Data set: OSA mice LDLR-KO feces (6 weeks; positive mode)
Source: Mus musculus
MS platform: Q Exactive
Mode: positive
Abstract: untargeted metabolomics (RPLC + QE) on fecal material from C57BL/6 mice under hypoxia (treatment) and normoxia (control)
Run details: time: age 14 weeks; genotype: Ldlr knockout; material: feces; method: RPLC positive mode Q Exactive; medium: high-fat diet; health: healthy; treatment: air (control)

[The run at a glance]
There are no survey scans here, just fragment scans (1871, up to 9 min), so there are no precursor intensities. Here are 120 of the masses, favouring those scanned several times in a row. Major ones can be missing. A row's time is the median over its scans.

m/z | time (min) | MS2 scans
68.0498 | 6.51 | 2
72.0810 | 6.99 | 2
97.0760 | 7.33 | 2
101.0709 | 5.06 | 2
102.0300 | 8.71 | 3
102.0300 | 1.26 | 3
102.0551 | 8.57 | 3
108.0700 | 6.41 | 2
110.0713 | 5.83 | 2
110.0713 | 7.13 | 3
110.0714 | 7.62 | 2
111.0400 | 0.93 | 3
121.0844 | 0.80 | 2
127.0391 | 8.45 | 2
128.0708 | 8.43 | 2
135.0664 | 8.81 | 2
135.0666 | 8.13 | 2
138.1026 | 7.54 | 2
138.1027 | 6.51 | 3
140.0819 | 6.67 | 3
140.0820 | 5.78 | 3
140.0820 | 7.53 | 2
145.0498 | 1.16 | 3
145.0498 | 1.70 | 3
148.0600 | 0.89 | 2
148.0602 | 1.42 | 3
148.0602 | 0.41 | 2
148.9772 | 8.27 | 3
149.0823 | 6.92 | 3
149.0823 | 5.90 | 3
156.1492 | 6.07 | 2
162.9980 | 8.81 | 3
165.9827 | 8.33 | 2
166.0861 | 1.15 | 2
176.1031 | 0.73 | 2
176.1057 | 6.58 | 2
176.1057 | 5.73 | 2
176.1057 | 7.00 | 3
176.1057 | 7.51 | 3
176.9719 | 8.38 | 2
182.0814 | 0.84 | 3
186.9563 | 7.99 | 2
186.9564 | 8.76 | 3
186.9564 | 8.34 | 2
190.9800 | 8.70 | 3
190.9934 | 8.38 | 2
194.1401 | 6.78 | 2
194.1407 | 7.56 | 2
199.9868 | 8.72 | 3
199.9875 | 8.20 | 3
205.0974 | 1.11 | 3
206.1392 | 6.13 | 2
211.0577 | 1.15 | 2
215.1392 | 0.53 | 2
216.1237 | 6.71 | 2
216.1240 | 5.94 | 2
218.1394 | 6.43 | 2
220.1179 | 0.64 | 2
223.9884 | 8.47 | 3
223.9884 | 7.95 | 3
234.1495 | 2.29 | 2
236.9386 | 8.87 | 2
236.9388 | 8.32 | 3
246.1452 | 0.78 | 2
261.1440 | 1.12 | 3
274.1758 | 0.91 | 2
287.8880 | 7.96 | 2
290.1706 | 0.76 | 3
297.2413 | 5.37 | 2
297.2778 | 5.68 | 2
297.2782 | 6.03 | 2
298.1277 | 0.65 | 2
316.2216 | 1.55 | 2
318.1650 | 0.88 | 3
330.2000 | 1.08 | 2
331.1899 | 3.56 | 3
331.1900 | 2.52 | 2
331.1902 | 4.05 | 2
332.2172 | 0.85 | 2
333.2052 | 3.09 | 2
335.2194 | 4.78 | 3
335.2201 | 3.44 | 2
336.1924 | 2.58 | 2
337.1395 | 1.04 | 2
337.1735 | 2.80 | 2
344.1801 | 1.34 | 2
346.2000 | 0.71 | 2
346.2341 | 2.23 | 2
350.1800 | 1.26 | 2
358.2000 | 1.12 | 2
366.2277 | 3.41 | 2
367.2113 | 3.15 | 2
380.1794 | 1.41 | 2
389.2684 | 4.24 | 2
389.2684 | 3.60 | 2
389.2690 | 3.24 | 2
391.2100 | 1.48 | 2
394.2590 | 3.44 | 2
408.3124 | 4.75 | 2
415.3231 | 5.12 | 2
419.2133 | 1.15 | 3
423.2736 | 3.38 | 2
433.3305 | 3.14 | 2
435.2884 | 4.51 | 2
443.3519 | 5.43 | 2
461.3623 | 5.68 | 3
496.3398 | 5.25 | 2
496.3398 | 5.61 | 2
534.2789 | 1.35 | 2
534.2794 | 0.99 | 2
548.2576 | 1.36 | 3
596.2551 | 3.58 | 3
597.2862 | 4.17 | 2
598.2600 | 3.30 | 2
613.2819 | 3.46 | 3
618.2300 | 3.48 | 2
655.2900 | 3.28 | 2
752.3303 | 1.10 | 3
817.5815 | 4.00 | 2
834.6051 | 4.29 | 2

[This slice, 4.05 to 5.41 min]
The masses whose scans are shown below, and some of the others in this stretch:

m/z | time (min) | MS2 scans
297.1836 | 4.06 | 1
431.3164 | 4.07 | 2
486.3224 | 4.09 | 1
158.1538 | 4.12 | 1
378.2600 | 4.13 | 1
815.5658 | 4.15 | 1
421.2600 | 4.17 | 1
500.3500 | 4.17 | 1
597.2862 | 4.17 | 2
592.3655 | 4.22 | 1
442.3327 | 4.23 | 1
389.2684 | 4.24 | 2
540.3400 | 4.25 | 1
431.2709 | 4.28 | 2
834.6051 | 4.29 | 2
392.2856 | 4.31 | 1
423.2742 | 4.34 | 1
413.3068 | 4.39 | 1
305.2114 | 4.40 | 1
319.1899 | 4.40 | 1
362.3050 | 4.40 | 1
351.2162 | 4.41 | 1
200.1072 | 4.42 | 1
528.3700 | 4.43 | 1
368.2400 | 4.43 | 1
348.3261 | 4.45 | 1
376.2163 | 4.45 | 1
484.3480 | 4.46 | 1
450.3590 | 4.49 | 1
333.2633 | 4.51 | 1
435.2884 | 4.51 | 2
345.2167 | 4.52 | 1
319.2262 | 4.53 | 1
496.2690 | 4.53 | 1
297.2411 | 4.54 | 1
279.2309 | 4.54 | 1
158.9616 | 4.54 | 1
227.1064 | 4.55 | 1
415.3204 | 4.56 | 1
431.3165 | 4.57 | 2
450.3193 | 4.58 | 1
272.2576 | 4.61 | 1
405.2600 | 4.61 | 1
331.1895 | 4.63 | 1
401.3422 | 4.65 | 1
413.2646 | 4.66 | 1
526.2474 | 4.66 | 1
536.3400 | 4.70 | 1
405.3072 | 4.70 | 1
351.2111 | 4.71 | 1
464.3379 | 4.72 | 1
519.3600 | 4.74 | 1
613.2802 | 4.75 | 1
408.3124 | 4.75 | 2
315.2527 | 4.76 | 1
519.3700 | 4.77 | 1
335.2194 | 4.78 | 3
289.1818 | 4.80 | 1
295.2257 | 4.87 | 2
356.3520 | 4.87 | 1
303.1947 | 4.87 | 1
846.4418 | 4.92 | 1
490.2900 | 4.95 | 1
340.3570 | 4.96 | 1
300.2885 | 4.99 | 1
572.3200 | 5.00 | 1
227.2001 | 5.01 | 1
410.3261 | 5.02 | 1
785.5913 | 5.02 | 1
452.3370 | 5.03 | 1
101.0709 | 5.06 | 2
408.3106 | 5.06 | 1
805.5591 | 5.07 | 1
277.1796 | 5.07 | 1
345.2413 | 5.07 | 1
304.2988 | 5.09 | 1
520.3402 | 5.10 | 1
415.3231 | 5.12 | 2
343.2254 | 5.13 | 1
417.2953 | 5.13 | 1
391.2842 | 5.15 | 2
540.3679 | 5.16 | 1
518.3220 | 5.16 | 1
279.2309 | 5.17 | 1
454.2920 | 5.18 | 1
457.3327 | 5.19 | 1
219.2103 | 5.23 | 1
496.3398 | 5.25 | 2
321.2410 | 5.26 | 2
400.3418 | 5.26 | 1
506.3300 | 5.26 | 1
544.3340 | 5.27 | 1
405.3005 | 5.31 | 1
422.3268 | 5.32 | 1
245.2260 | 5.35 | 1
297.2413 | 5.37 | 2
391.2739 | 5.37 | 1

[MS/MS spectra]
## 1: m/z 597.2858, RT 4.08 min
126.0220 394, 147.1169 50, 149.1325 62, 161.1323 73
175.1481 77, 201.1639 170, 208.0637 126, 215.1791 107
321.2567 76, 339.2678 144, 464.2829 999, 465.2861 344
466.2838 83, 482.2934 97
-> Taurochenodeoxycholic acid 3-sulfate, CC(CCC(=O)NCCS(=O)(=O)O)C1CCC2C3C(O)CC4CC(OS(=O)(=O)O)CCC4(C)C3CCC12C or a close isomer (C26H45NO9S2, [M+NH4]+). Class: Steroids and steroid derivatives.
Possible structures for C26H45NO9S2 [M+NH4]+ (probability):
  Taurochenodeoxycholic acid 3-sulfate, CC(CCC(=O)NCCS(=O)(=O)O)C1CCC2C3C(O)CC4CC(OS(=O)(=O)O)CCC4(C)C3CCC12C: 38%
  Taurochenodeoxycholic acid 7-sulfate, CC(CCC(=O)NCCS(=O)(=O)O)C1CCC2C3C(OS(=O)(=O)O)CC4CC(O)CCC4(C)C3CCC12C: 12%
  taurodeoxycholic acid 3-sulfate, CC(CCC(=O)NCCS(=O)(=O)O)C1CCC2C3CCC4CC(OS(=O)(=O)O)CCC4(C)C3CC(O)C12C: 9%
  none of these: 41%
Assigned peaks:
  126.0220: C2H8NO3S+
  147.1169: C11H15+
  149.1325: C11H17+
  161.1323: C12H17+
  175.1481: C13H19+
  201.1639: C15H21+
  208.0637: C7H14NO4S+
  215.1791: C16H23+
  339.2678: C24H35O+
  466.2838: C22H44NO7S+
  482.2934: C23H48NO5S2+

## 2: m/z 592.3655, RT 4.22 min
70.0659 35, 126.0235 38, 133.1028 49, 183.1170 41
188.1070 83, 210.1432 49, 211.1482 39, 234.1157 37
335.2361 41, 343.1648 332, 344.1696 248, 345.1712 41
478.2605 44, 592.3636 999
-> Fragments with one fitting formula: 70.0659 C4H8N+. No formula scored well. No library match.

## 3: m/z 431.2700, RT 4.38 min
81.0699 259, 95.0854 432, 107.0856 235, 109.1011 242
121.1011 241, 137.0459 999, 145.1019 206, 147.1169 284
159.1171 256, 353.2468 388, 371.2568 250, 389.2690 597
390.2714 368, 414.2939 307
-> Candidate ion formulas, none certain: C28H35N2O2+, score 0.53. Top candidate: [M+H]+ of C28H34N2O2. Under C28H35N2O2+: fragments: 353.2468 C24H33O2+, 159.1171 C12H15+, 147.1169 C11H15+, 145.1019 C11H13+, 121.1011 C9H13+, 109.1011 C8H13+, 107.0856 C8H11+, 95.0854 C7H11+, 81.0699 C6H9+. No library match.

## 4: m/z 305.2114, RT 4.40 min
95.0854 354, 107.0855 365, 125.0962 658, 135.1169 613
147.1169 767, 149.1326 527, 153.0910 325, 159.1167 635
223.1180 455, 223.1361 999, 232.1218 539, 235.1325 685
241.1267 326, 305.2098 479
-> Composition C19H29O3+; not identified further.
Assigned peaks:
  95.0854: C7H11+
  107.0855: C8H11+
  125.0962: C8H13O+
  135.1169: C10H15+
  147.1169: C11H15+
  149.1326: C11H17+
  153.0910: C9H13O2+
  159.1167: C12H15+
  235.1325: C14H19O3+ (C5H10 lost)
  305.2098: C19H29O3+ (precursor)

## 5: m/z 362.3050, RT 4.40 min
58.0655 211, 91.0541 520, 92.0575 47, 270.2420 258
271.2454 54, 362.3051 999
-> [M]+ of C23H40NO2; probably C[N+](C)(CCCCCCCCCCCCCC(=O)O)Cc1ccccc1 or a near isomer. Class: Benzene and substituted derivatives.
Assigned peaks:
  58.0655: C3H8N+
  91.0541: C7H7+
  270.2420: C16H32NO2+ (C7H8 lost)
  362.3051: C23H40NO2+ (precursor)

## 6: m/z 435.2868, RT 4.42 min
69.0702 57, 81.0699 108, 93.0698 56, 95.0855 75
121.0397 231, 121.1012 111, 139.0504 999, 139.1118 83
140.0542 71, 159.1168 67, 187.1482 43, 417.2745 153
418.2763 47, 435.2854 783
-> C24H39N2O5+; most likely C24H38N2O5 as [M+H]+. No structure assigned.
Assigned peaks:
  69.0702: C5H9+
  81.0699: C6H9+
  93.0698: C7H9+
  95.0855: C7H11+
  121.0397: C6H5N2O+
  121.1012: C9H13+
  139.0504: C6H7N2O2+
  139.1118: C9H15O+
  159.1168: C12H15+
  187.1482: C14H19+
  417.2745: C24H37N2O4+ (H2O lost)
  435.2854: C24H39N2O5+ (precursor)

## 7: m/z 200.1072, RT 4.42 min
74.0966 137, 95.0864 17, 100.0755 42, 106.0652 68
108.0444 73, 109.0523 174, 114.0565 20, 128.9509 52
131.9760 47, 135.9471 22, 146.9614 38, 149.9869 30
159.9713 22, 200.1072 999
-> C13H14NO+; most likely C13H13NO as [M+H]+. No structure assigned.

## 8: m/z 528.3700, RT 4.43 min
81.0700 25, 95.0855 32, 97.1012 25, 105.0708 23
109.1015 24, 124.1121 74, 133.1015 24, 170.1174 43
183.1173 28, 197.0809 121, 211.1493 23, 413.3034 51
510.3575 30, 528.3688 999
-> Mass differences fit H2O to 510.3575. Fragments with one fitting formula: 133.1015 C10H13+, 124.1121 C8H14N+, 109.1015 C8H13+, 105.0708 C8H9+, 97.1012 C7H13+, 95.0855 C7H11+, 81.0700 C6H9+. Candidate ion formulas, none certain: C29H54NO5S+, score 0.48. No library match.

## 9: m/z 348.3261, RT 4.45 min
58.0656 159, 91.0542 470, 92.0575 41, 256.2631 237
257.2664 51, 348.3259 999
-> C23H42NO+; most likely C23H42NO as [M]+. No structure assigned. Class: Benzene and substituted derivatives.
Possible structures for C23H42NO [M]+ (probability):
  CCCCCCCCCCCCC(O)C[N+](C)(C)Cc1ccccc1 (in silico): 16%
  none of these: 84%
Assigned peaks:
  58.0656: C3H8N+
  91.0542: C7H7+
  256.2631: C16H34NO+ (C7H8 lost)
  348.3259: C23H42NO+ (precursor)

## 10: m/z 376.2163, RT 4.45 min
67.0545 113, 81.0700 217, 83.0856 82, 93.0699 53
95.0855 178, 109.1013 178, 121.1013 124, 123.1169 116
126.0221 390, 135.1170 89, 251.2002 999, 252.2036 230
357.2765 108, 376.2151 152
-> Fragments with one fitting formula: 135.1170 C10H15+, 123.1169 C9H15+, 121.1013 C9H13+, 109.1013 C8H13+, 95.0855 C7H11+, 93.0699 C7H9+, 83.0856 C6H11+, 81.0700 C6H9+, 67.0545 C5H7+. No formula scored well. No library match.

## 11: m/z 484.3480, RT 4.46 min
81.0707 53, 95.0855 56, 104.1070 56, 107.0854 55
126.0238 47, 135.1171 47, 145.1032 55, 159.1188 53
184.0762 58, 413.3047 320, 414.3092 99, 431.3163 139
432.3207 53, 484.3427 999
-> Fragments with one fitting formula: 135.1171 C10H15+, 107.0854 C8H11+, 104.1070 C5H14NO+, 95.0855 C7H11+, 81.0707 C6H9+. Commonly read as 104.1070 (choline), though other structures fit. No formula scored well. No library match.

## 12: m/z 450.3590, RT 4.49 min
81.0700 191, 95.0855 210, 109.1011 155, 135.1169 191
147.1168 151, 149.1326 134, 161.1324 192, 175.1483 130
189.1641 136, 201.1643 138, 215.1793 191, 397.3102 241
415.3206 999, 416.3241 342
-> C27H48NO4+; most likely C27H44O4 as [M+NH4]+. No structure assigned. Class: Steroids and steroid derivatives.
Assigned peaks:
  81.0700: C6H9+
  95.0855: C7H11+
  109.1011: C8H13+
  135.1169: C10H15+
  147.1168: C11H15+
  149.1326: C11H17+
  161.1324: C12H17+
  175.1483: C13H19+
  189.1641: C14H21+
  201.1643: C15H21+
  215.1793: C16H23+
  397.3102: C27H41O2+ (2 H2O + NH3 lost)
  415.3206: C27H43O3+ (H2O + NH3 lost)

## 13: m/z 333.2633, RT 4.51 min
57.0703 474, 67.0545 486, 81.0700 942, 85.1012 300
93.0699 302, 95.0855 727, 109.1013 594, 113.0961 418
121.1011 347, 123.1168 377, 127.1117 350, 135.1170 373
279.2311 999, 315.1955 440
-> C18H37O5+; most likely C18H36O5 as [M+H]+. No structure assigned. Class: Fatty Acyls.
Possible structures for C18H36O5 [M+H]+ (probability):
  9,11,12-trihydroxyoctadecanoic acid, CCCCCCC(O)C(O)CC(O)CCCCCCCC(=O)O: 9%
  10,11,12-trihydroxyoctadecanoic acid, CCCCCCC(O)C(O)C(O)CCCCCCCCC(=O)O: 6%
  9,10,12-trihydroxyoctadecanoic acid, CCCCCCC(O)CC(O)C(O)CCCCCCCC(=O)O: 5%
  none of these: 80%
Assigned peaks:
  57.0703: C4H9+
  67.0545: C5H7+
  81.0700: C6H9+
  85.1012: C6H13+
  93.0699: C7H9+
  95.0855: C7H11+
  109.1013: C8H13+
  113.0961: C7H13O+
  121.1011: C9H13+
  123.1168: C9H15+
  127.1117: C8H15O+
  135.1170: C10H15+
  279.2311: C18H31O2+ (3 H2O lost)

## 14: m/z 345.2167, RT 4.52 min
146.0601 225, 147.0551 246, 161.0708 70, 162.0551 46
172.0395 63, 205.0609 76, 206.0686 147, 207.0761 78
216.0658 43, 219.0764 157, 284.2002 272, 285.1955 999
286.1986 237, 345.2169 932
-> C20H29N2O3+; most likely C20H28N2O3 as [M+H]+. No structure assigned.
Assigned peaks:
  146.0601: C9H8NO+
  147.0551: C8H7N2O+
  161.0708: C9H9N2O+
  162.0551: C9H8NO2+
  172.0395: C10H6NO2+
  205.0609: C10H9N2O3+
  206.0686: C10H10N2O3+•
  207.0761: C10H11N2O3+
  216.0658: C12H10NO3+
  219.0764: C11H11N2O3+
  284.2002: C19H26NO+ (CH3NO2 lost)
  285.1955: C18H25N2O+ (C2H4O2 lost)
  345.2169: C20H29N2O3+ (precursor)

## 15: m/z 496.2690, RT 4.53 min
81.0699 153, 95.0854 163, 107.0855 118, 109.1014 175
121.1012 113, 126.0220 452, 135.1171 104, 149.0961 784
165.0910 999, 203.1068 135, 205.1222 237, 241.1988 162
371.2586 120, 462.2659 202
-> Fragments with one fitting formula: 135.1171 C10H15+, 121.1012 C9H13+, 109.1014 C8H13+, 107.0855 C8H11+, 95.0854 C7H11+, 81.0699 C6H9+. Candidate ion formulas, none certain: C26H42NO6S+, score 0.09. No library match.

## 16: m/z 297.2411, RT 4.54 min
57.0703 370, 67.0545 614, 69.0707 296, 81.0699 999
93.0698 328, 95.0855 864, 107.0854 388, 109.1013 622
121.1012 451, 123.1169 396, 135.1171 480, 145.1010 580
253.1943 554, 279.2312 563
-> Tentatively the lipid FA 18:1;O2 (C18H34O4, [M+H-H2O]+).
Assigned peaks:
  57.0703: C4H9+
  67.0545: C5H7+
  69.0707: C5H9+
  81.0699: C6H9+
  93.0698: C7H9+
  95.0855: C7H11+
  107.0854: C8H11+
  109.1013: C8H13+
  121.1012: C9H13+
  123.1169: C9H15+
  135.1171: C10H15+
  145.1010: C11H13+
  279.2312: C18H31O2+ (H2O lost)

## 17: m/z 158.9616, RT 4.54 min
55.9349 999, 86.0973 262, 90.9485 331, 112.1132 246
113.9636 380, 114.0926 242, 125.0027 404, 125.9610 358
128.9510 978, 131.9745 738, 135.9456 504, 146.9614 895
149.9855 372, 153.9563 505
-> Reads as salt cluster ion.

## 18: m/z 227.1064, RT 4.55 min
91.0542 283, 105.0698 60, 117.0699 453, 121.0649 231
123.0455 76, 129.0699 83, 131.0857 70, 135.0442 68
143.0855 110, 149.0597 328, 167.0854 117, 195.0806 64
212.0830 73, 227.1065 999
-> [M+H]+ of C15H14O2; best candidate, uncertain: Pinosylvin methyl ether, COc1cc(O)cc(C=Cc2ccccc2)c1. Class: Stilbenes.
Possible structures for C15H14O2 [M+H]+ (probability):
  Pinosylvin methyl ether, COc1cc(O)cc(C=Cc2ccccc2)c1: 57%
  C=C1C(OC)=CC(=O)C1C=Cc1ccccc1: 4%
  5-methoxy-2-[(E)-2-phenylethenyl]phenol, COc1ccc(C=Cc2ccccc2)c(O)c1: 3%
  none of these: 36%
Assigned peaks:
  91.0542: C7H7+
  105.0698: C8H9+
  117.0699: C9H9+
  121.0649: C8H9O+
  129.0699: C10H9+ (C5H6O2 lost)
  131.0857: C10H11+ (C5H4O2 lost)
  135.0442: C8H7O2+ (C7H8 lost)
  143.0855: C11H11+ (C4H4O2 lost)
  149.0597: C9H9O2+ (C6H6 lost)
  167.0854: C13H11+ (C2H4O2 lost)
  195.0806: C14H11O+ (CH4O lost)
  212.0830: C14H12O2+•
  227.1065: C15H15O2+ (precursor)

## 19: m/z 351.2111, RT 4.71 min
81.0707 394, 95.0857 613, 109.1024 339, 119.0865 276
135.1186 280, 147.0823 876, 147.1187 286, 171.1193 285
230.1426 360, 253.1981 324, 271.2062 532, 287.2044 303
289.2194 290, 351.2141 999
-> Fragments with one fitting formula: 119.0865 C9H11+, 109.1024 C8H13+, 95.0857 C7H11+, 81.0707 C6H9+. No formula scored well. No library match.

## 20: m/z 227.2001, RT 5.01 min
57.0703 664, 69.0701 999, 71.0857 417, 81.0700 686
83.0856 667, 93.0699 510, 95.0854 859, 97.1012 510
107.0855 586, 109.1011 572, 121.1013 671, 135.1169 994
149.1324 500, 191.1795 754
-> Composition C14H27O2+; not identified further.
Assigned peaks:
  57.0703: C4H9+
  69.0701: C5H9+
  71.0857: C5H11+
  81.0700: C6H9+
  83.0856: C6H11+
  93.0699: C7H9+
  95.0854: C7H11+
  97.1012: C7H13+
  107.0855: C8H11+
  109.1011: C8H13+
  121.1013: C9H13+
  149.1324: C11H17+
  191.1795: C14H23+ (2 H2O lost)

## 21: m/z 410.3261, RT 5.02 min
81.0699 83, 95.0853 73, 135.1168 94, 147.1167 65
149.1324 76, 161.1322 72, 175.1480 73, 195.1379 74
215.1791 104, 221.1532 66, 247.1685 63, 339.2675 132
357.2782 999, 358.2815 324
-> Deoxycholic acid, C24H40O4, [M+NH4]+, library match (level 2). SMILES CC(CCC(=O)O)C1CCC2C3CCC4CC(O)CCC4(C)C3CC(O)C12C Alternative with the same formula: ChenoDeoxyCholic acid (CC(CCC(=O)O)C1CCC2C3C(O)CC4CC(O)CCC4(C)C3CCC12C). Belongs to Steroids and steroid derivatives.
Assigned peaks:
  81.0699: C6H9+
  95.0853: C7H11+
  135.1168: C10H15+
  147.1167: C11H15+
  149.1324: C11H17+
  161.1322: C12H17+
  175.1480: C13H19+
  195.1379: C12H19O2+
  215.1791: C16H23+
  221.1532: C14H21O2+
  339.2675: C24H35O+
  357.2782: C24H37O2+ (2 H2O + NH3 lost)

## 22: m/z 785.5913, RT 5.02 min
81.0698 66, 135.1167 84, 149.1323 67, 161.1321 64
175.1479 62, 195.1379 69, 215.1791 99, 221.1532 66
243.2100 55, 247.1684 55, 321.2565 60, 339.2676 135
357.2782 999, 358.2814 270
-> Elutes with scan 21, and together they fit one molecule, C24H40O4, as [M+NH4]+ there and [2M+H]+ here. So this ion is probably C48H81O8+.
Possible structures for C24H40O4 [2M+H]+ (probability):
  ChenoDeoxyCholic acid, CC(CCC(=O)O)C1CCC2C3C(O)CC4CC(O)CCC4(C)C3CCC12C: 27%
  Deoxycholic acid, CC(CCC(=O)O)C1CCC2C3CCC4CC(O)CCC4(C)C3CC(O)C12C: 17%
  Hyodeoxycholic acid, CC(CCC(=O)O)C1CCC2C3CC(O)C4CC(O)CCC4(C)C3CCC12C: 13%
  1beta,3alpha-Dihydroxy-5beta-cholan-24-oic Acid, CC(CCC(=O)O)C1CCC2C3CCC4CC(O)CC(O)C4(C)C3CCC12C: 8%
  CC(CCC(=O)O)C1CCC2C3CCC4CC(O)CCC4(C)C3C(O)CC12C: 8%
  none of these: 27%
Assigned peaks:
  81.0698: C6H9+
  135.1167: C10H15+
  149.1323: C11H17+
  161.1321: C12H17+
  175.1479: C13H19+
  195.1379: C12H19O2+
  215.1791: C16H23+
  221.1532: C14H21O2+
  243.2100: C18H27+
  247.1684: C16H23O2+
  321.2565: C24H33+
  339.2676: C24H35O+
  357.2782: C24H37O2+

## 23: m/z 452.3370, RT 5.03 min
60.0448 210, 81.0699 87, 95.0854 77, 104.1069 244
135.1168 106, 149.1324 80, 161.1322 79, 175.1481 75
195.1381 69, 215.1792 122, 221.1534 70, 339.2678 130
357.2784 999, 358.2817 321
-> Composition C26H46NO5+; not identified further. Class: Steroids and steroid derivatives.
Assigned peaks:
  81.0699: C6H9+
  95.0854: C7H11+
  135.1168: C10H15+
  149.1324: C11H17+
  161.1322: C12H17+
  175.1481: C13H19+
  195.1381: C12H19O2+
  215.1792: C16H23+
  221.1534: C14H21O2+
  339.2678: C24H35O+
  357.2784: C24H37O2+

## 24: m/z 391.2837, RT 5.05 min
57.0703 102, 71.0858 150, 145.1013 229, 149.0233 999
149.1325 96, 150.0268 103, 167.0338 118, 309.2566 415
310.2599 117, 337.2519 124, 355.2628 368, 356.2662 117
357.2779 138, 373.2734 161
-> Composition C24H39O4+; not identified further. Class: Steroids and steroid derivatives. Possibly formed in the source.
Assigned peaks:
  57.0703: C4H9+
  71.0858: C5H11+
  145.1013: C11H13+
  149.0233: C8H5O3+
  149.1325: C11H17+
  167.0338: C8H7O4+
  309.2566: C23H33+
  337.2519: C24H33O+ (3 H2O lost)
  355.2628: C24H35O2+ (2 H2O lost)
  373.2734: C24H37O3+ (H2O lost)

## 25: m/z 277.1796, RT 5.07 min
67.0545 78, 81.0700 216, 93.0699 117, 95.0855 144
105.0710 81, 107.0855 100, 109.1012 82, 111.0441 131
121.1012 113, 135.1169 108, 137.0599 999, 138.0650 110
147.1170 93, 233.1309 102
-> Composition C17H25O3+; not identified further.
Assigned peaks:
  67.0545: C5H7+
  81.0700: C6H9+
  93.0699: C7H9+
  95.0855: C7H11+
  105.0710: C8H9+
  107.0855: C8H11+
  109.1012: C8H13+
  111.0441: C6H7O2+
  121.1012: C9H13+
  135.1169: C10H15+
  137.0599: C8H9O2+
  147.1170: C11H15+

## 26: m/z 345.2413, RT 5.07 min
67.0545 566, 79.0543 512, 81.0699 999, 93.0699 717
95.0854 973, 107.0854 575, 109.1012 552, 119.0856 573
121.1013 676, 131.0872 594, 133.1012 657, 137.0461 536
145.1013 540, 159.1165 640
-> Best ion formula, uncertain: C22H33O3+.
Assigned peaks:
  67.0545: C5H7+
  79.0543: C6H7+
  81.0699: C6H9+
  93.0699: C7H9+
  95.0854: C7H11+
  107.0854: C8H11+
  109.1012: C8H13+
  119.0856: C9H11+
  121.1013: C9H13+
  133.1012: C10H13+
  145.1013: C11H13+
  159.1165: C12H15+

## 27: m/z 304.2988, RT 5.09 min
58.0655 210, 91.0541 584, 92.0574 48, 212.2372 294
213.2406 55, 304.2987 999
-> Benzododecinium, CCCCCCCCCCCC[N+](C)(C)Cc1ccccc1 or a close isomer (C21H38N, [M]+). Class: Benzene and substituted derivatives.
Assigned peaks:
  58.0655: C3H8N+
  91.0541: C7H7+
  212.2372: C14H30N+ (C7H8 lost)
  304.2987: C21H38N+ (precursor)

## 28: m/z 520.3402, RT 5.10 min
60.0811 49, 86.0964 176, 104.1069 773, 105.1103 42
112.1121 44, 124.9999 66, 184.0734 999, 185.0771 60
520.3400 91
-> LPC 18:2, C26H50NO7P, [M+H]+; lysophosphatidylcholine by its class-specific fragments.
Assigned peaks:
  60.0811: C3H10N+
  86.0964: C5H12N+
  104.1069: C5H14NO+
  112.1121: C7H14N+
  124.9999: C2H6O4P+
  184.0734: C5H15NO4P+
  520.3400: C26H51NO7P+ (precursor)

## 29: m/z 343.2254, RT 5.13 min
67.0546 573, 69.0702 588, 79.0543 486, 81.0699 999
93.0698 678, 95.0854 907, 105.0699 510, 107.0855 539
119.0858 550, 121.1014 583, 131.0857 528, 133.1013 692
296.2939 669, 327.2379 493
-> Composition C22H31O3+; not identified further.
Assigned peaks:
  67.0546: C5H7+
  69.0702: C5H9+
  79.0543: C6H7+
  81.0699: C6H9+
  93.0698: C7H9+
  95.0854: C7H11+
  105.0699: C8H9+
  107.0855: C8H11+
  119.0858: C9H11+
  121.1014: C9H13+
  131.0857: C10H11+
  133.1013: C10H13+

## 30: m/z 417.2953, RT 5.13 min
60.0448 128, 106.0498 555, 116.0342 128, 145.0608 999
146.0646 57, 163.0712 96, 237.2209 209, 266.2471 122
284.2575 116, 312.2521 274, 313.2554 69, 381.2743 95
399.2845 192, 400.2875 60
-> C21H41N2O6+; most likely C21H40N2O6 as [M+H]+. No structure assigned. Class: Carboxylic acids and derivatives.
Possible structures for C21H40N2O6 [M+H]+ (probability):
  CCCCCCCCCCCCCC(O)CC(=O)NCC(=O)NC(CO)C(=O)O (in silico): 15%
  CC(C)CCCCCCCCCCC(O)CC(=O)NCC(=O)NC(CO)C(=O)O (in silico): 6%
  none of these: 79%
Assigned peaks:
  60.0448: C2H6NO+
  106.0498: C3H8NO3+
  116.0342: C4H6NO3+
  145.0608: C5H9N2O3+
  163.0712: C5H11N2O4+
  237.2209: C16H29O+
  266.2471: C17H32NO+
  284.2575: C17H34NO2+
  312.2521: C18H34NO3+
  381.2743: C21H37N2O4+ (2 H2O lost)
  399.2845: C21H39N2O5+ (H2O lost)

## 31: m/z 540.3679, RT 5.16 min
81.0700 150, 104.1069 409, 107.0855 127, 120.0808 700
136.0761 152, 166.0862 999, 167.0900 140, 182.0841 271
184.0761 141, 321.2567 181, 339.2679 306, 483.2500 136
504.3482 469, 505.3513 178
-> Phenylalanine conjugated chenodeoxycholic acid, C33H49NO5, [M+H]+, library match (level 2). SMILES C(=O)(CCC(C)C1CCC2C3C(O)CC4CC(O)CCC4(C)C3CCC12C)NC(Cc1ccccc1)C(=O)O. Belongs to Lipids and lipid-like molecules / Steroids and steroid derivatives.
Assigned peaks:
  81.0700: C6H9+
  104.1069: C5H14NO+
  107.0855: C8H11+
  120.0808: C8H10N+ phenylalanine immonium
  136.0761: C8H10NO+
  166.0862: C9H12NO2+ (piece *NC(Cc1ccccc1)C(=O)O)
  321.2567: C24H33+
  339.2679: C24H35O+
  504.3482: C33H46NO3+ (2 H2O lost)

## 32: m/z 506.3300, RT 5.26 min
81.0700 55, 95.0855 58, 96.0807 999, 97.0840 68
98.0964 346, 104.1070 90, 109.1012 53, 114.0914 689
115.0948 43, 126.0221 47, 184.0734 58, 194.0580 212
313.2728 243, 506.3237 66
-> Fragments with one fitting formula: 109.1012 C8H13+, 104.1070 C5H14NO+, 98.0964 C6H12N+, 96.0807 C6H10N+, 95.0855 C7H11+, 81.0700 C6H9+. Candidate ion formulas, none certain: C29H48NO4S+, score 0.46; C25H48NO9+, score 0.11. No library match.

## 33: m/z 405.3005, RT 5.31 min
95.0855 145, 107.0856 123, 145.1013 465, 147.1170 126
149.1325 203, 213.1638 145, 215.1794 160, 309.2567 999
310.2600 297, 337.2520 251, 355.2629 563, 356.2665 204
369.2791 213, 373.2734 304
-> Neutral formula C25H40O4 ([M+H]+); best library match methyl (3alpha)-3-hydroxy-12-oxocholan-24-oate, SMILES COC(=O)CCC(C)C1CCC2C3CCC4CC(O)CCC4(C)C3CC(=O)C12C. Belongs to Steroids and steroid derivatives.
Assigned peaks:
  95.0855: C7H11+
  107.0856: C8H11+
  145.1013: C11H13+
  147.1170: C11H15+
  149.1325: C11H17+
  213.1638: C16H21+
  215.1794: C16H23+
  309.2567: C23H33+
  337.2520: C24H33O+
  355.2629: C24H35O2+
  369.2791: C25H37O2+ (2 H2O lost)
  373.2734: C24H37O3+ (CH4O lost)

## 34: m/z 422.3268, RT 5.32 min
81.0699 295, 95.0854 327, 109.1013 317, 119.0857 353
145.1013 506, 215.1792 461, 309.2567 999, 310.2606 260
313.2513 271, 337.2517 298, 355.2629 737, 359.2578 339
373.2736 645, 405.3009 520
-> Elutes with scan 33, and the two masses fit one molecule, C25H40O4, as [M+H]+ there and [M+NH4]+ here. [M+NH4]+ of C25H40O4; probably methyl (3alpha)-3-hydroxy-12-oxocholan-24-oate, COC(=O)CCC(C)C1CCC2C3CCC4CC(O)CCC4(C)C3CC(=O)C12C or a near isomer. Class: Steroids and steroid derivatives.
Possible structures for C25H40O4 [M+NH4]+ (probability):
  methyl (3alpha)-3-hydroxy-12-oxocholan-24-oate, COC(=O)CCC(C)C1CCC2C3CCC4CC(O)CCC4(C)C3CC(=O)C12C: 35%
  COC1CCC2(C)C(CCC3C2CC(=O)C2(C)C(C(C)CCC(=O)O)CCC32)C1: 9%
  COC(=O)CCC(C)C1CCC2C3CCC4CCCCC4(C)C3C(O)C(=O)C12C: 3%
  none of these: 53%
Assigned peaks:
  81.0699: C6H9+
  95.0854: C7H11+
  109.1013: C8H13+
  119.0857: C9H11+
  145.1013: C11H13+
  215.1792: C16H23+
  309.2567: C23H33+
  313.2513: C22H33O+
  337.2517: C24H33O+
  355.2629: C24H35O2+
  359.2578: C23H35O3+
  373.2736: C24H37O3+
  405.3009: C25H41O4+ (NH3 lost)

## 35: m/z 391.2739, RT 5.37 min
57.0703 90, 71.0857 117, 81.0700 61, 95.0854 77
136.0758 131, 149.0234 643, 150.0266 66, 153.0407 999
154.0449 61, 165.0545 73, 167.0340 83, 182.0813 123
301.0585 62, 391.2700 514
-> Fragments with one fitting formula: 95.0854 C7H11+, 81.0700 C6H9+, 71.0857 C5H11+, 57.0703 C4H9+. Candidate ion formulas, none certain: C18H39N4O3S+, score 0.12. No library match.

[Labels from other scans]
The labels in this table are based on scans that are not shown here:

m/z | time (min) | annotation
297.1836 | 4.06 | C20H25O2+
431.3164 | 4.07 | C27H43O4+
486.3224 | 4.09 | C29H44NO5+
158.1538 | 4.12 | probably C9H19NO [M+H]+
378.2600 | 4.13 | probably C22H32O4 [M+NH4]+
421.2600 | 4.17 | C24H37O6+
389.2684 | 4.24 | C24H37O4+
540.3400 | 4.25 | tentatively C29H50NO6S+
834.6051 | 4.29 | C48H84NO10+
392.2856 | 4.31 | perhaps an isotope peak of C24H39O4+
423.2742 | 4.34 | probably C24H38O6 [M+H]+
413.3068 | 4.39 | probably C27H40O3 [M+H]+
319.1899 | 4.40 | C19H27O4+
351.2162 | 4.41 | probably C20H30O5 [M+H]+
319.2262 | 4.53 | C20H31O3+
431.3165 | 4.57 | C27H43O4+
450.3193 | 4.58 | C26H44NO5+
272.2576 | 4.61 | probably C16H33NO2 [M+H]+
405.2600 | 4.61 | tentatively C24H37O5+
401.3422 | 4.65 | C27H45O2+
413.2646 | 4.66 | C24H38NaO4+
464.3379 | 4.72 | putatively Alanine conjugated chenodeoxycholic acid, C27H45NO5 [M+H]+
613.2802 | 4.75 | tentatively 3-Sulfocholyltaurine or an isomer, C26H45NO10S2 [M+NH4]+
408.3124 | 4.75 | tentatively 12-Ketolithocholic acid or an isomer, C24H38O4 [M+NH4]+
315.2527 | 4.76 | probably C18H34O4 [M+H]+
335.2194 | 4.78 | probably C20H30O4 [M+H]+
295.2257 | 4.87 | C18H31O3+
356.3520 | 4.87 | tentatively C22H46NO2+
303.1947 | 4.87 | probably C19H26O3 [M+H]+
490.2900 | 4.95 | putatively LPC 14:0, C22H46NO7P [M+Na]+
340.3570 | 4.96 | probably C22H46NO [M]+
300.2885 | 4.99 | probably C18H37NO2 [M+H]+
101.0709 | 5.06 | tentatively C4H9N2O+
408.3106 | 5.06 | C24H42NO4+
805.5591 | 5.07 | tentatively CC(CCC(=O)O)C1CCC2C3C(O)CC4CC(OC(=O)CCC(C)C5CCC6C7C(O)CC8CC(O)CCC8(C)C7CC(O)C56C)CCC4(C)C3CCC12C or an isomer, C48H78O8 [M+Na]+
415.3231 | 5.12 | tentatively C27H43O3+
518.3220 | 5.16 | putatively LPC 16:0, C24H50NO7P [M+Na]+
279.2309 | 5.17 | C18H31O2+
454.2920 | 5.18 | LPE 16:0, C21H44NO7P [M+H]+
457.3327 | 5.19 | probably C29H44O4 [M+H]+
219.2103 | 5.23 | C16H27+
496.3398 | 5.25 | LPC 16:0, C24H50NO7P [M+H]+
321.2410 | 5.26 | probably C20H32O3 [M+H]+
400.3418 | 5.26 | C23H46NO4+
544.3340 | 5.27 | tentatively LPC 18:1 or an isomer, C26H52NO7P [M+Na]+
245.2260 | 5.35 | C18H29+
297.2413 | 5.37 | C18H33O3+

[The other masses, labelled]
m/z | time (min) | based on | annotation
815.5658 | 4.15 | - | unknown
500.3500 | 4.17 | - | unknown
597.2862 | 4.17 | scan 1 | Taurochenodeoxycholic acid 3-sulfate or an isomer, C26H45NO9S2 [M+NH4]+
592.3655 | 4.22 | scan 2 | unknown
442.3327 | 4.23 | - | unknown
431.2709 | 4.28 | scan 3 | unknown
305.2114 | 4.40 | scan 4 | C19H29O3+
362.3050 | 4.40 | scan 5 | likely C[N+](C)(CCCCCCCCCCCCCC(=O)O)Cc1ccccc1 or an isomer, C23H40NO2 [M]+
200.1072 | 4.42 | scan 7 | probably C13H13NO [M+H]+
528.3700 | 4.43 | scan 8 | unknown
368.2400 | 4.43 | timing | probably [M+NH4]+ of the molecule that gives 351.2162 (C20H30O5)
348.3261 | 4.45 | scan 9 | probably C23H42NO [M]+
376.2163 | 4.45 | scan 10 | unknown
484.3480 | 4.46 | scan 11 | unknown
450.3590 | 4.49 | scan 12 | probably C27H44O4 [M+NH4]+
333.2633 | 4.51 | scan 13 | probably C18H36O5 [M+H]+
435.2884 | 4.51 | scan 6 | probably C24H38N2O5 [M+H]+
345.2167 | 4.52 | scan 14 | probably C20H28N2O3 [M+H]+
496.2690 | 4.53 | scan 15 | unknown
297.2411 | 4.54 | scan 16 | tentatively FA 18:1;O2, C18H34O4 [M+H-H2O]+
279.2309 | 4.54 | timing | probably [M+H-2H2O]+ of the molecule that gives 297.2411 (tentatively FA 18:1;O2)
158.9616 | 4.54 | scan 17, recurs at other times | probably a salt cluster ion (perhaps background, or a peak's tail)
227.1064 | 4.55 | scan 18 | tentatively Pinosylvin methyl ether, C15H14O2 [M+H]+
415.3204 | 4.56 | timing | probably [M+H-H2O]+ of the molecule that gives 450.3590 (C27H44O4)
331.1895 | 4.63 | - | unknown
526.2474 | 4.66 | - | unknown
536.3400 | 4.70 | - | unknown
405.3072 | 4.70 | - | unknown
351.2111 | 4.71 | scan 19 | unknown
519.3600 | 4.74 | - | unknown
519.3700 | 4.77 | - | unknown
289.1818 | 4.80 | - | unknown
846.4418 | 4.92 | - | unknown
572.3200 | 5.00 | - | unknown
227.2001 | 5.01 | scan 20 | C14H27O2+
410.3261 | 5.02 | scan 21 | putatively Deoxycholic acid or an isomer, C24H40O4 [M+NH4]+
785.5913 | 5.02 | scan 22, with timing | probably [2M+H]+ of the molecule that gives 410.3261 (putatively Deoxycholic acid or an isomer)
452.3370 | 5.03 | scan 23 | C26H46NO5+
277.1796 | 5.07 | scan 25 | C17H25O3+
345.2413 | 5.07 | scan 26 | tentatively C22H33O3+
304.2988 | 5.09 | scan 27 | Benzododecinium or an isomer, C21H38N [M]+, usually a lab contaminant
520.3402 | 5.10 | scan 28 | LPC 18:2, C26H50NO7P [M+H]+
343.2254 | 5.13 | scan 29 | C22H31O3+
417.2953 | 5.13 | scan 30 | probably C21H40N2O6 [M+H]+
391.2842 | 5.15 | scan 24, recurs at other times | C24H39O4+ (perhaps background, or a peak's tail)
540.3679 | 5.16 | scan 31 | putatively Phenylalanine conjugated chenodeoxycholic acid, C33H49NO5 [M+H]+
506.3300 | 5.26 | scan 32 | unknown
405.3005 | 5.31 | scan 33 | putatively methyl (3alpha)-3-hydroxy-12-oxocholan-24-oate, C25H40O4 [M+H]+
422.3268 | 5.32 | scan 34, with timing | probably [M+NH4]+ of the molecule that gives 405.3005 (C25H40O4)
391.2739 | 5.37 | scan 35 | unknown

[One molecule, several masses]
- At 4.41 min, 2 masses probably come from one molecule, C20H30O5: 351.2162 [M+H]+ and 368.2400 [M+NH4]+.
- At 4.49 min, 2 masses probably come from one molecule, C27H44O4: 450.3590 [M+NH4]+ and 415.3204 [M+H-H2O]+.
- At 4.54 min, 2 masses probably come from one molecule, tentatively FA 18:1;O2 (C18H34O4): 297.2411 [M+H-H2O]+ and 279.2309 [M+H-2H2O]+.
- At 5.02 min, 2 masses probably come from one molecule, putatively Deoxycholic acid or an isomer (C24H40O4): 410.3261 [M+NH4]+ and 785.5913 [2M+H]+.
- At 5.31 min, 2 masses probably come from one molecule, putatively methyl (3alpha)-3-hydroxy-12-oxocholan-24-oate (C25H40O4): 405.3005 [M+H]+ and 422.3268 [M+NH4]+.